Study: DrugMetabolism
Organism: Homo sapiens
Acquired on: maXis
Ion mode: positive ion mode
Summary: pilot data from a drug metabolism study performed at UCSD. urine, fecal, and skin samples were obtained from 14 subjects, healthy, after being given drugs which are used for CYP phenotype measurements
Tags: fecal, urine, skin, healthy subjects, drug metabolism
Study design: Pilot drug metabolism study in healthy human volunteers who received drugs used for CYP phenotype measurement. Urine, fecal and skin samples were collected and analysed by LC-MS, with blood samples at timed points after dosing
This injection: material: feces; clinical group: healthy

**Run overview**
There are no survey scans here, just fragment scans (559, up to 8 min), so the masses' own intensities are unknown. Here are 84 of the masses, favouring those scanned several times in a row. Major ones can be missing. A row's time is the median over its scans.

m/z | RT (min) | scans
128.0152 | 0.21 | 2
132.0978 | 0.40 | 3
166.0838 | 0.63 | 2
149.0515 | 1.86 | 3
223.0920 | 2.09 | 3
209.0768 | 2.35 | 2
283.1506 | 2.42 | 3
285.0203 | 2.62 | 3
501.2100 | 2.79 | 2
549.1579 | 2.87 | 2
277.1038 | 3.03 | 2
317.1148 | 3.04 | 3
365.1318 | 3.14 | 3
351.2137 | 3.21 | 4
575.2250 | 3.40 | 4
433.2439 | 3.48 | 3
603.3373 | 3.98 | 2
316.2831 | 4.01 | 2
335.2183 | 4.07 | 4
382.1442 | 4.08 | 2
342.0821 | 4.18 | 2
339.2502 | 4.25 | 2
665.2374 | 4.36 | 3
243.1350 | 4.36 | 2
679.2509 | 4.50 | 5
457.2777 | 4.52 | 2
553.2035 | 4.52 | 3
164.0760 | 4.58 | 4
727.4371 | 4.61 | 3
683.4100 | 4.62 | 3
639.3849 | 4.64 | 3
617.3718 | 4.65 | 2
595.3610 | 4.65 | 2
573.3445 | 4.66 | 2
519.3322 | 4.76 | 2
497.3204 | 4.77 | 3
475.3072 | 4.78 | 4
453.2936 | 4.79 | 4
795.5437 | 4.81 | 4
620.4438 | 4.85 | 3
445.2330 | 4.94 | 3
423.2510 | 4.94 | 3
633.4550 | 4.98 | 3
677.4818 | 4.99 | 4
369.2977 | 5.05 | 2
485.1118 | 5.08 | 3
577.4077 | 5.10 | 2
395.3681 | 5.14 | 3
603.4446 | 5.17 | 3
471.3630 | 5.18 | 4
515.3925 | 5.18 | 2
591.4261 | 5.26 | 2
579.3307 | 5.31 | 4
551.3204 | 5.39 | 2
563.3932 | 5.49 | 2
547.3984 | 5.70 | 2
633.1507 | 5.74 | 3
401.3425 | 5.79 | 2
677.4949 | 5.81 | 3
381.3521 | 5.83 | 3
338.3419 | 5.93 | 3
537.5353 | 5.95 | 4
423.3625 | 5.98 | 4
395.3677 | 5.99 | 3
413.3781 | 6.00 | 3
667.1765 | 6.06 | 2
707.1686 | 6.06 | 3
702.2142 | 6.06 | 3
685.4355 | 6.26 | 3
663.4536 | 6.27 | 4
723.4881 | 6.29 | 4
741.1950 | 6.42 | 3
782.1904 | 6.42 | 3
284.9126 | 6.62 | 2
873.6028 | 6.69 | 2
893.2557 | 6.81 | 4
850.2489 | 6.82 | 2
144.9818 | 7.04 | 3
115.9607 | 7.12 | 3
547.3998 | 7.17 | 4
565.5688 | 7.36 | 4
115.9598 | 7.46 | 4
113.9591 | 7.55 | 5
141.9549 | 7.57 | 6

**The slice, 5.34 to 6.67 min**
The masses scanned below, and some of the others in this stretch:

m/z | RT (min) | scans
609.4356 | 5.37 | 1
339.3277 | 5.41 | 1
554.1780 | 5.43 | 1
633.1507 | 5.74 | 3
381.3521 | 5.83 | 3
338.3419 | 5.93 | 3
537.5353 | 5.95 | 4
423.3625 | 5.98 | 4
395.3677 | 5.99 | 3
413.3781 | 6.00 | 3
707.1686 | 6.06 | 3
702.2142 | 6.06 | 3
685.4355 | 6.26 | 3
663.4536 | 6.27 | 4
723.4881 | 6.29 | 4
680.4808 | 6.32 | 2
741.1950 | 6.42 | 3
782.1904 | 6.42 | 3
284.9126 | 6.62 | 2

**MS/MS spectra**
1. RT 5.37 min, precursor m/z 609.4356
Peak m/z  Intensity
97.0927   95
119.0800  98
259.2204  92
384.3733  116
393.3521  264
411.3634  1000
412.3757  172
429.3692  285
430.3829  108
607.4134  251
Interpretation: Best ion formula, uncertain: C35H61O8+.
Peak formulas, by exact mass:
- 411.3634 C29H47O+
- 429.3692 C29H49O2+

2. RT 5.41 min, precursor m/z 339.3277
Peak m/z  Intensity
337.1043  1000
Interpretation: Ion formula C22H43O2+; adduct and structure open. A better scan would help confirm this. Some main peaks are unassigned, so the spectrum may be mixed.

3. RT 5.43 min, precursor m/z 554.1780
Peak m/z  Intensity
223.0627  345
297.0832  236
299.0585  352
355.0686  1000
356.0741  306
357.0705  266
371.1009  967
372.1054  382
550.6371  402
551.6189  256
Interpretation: Reads as siloxane background ion. A better scan would help confirm this.

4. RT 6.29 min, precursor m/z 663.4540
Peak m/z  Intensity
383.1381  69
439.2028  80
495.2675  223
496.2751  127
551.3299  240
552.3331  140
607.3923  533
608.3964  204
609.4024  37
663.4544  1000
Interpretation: [M+H]+, C42H63O4P, CC(C)(C)c1ccc(OP(=O)(Oc2ccc(C(C)(C)C)cc2C(C)(C)C)Oc2ccc(C(C)(C)C)cc2C(C)(C)C)c(C(C)(C)C)c1, Tris(2,4-di-tert-butylphenyl)phosphate [level 2].
Peak formulas, by exact mass:
- 383.1381 C22H24O4P+
- 439.2028 C26H32O4P+
- 495.2675 C30H40O4P+
- 551.3299 C34H48O4P+
- 607.3923 C38H56O4P+
- 663.4544 C42H64O4P+ precursor

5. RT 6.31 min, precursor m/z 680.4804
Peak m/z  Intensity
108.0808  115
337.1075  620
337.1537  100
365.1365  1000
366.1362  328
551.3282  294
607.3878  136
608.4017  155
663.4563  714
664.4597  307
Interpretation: Elutes with scan 4, and together they fit one molecule, C42H63O4P, as [M+H]+ there and [M+NH4]+ here. That would make the ion C42H67NO4P+.
Peak formulas, by exact mass:
- 551.3282 C34H48O4P+
- 607.3878 C38H56O4P+
- 663.4563 C42H64O4P+

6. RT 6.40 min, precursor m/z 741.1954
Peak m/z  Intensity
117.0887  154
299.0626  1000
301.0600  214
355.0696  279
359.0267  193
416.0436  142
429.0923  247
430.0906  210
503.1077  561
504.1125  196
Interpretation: Reads as siloxane background ion. A better scan would help confirm this.

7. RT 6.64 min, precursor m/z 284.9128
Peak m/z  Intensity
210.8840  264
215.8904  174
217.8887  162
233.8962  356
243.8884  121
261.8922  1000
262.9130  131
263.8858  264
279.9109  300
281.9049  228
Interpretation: Reads as inorganic or metal-containing ion. A better scan would help confirm this.

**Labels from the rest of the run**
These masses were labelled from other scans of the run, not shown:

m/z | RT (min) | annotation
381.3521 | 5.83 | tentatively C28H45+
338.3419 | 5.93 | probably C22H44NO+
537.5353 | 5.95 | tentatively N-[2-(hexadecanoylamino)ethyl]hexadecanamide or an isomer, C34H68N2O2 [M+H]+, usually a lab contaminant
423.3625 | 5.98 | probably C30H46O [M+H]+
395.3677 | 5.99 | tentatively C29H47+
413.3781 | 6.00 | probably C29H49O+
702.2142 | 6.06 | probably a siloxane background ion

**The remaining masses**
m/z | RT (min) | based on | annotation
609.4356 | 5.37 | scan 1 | tentatively C35H61O8+
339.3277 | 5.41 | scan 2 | probably C22H43O2+ (the spectrum may be mixed)
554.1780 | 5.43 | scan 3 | probably a siloxane background ion
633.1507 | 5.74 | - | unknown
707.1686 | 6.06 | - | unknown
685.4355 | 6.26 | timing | probably [M+Na]+ of the molecule that gives 663.4536 (putatively Tris(2,4-di-tert-butylphenyl)phosphate), usually a lab contaminant
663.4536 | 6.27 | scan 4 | putatively Tris(2,4-di-tert-butylphenyl)phosphate, C42H63O4P [M+H]+, usually a lab contaminant
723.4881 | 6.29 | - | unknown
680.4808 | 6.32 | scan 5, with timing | probably [M+NH4]+ of the molecule that gives 663.4536 (putatively Tris(2,4-di-tert-butylphenyl)phosphate), usually a lab contaminant
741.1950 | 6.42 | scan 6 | probably a siloxane background ion
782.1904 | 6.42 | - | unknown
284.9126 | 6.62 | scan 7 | probably an inorganic or metal-containing ion

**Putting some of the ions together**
- At 6.27 min, 3 masses probably come from one molecule, putatively Tris(2,4-di-tert-butylphenyl)phosphate (C42H63O4P), usually a lab contaminant: 663.4536 [M+H]+, 685.4355 [M+Na]+ and 680.4808 [M+NH4]+.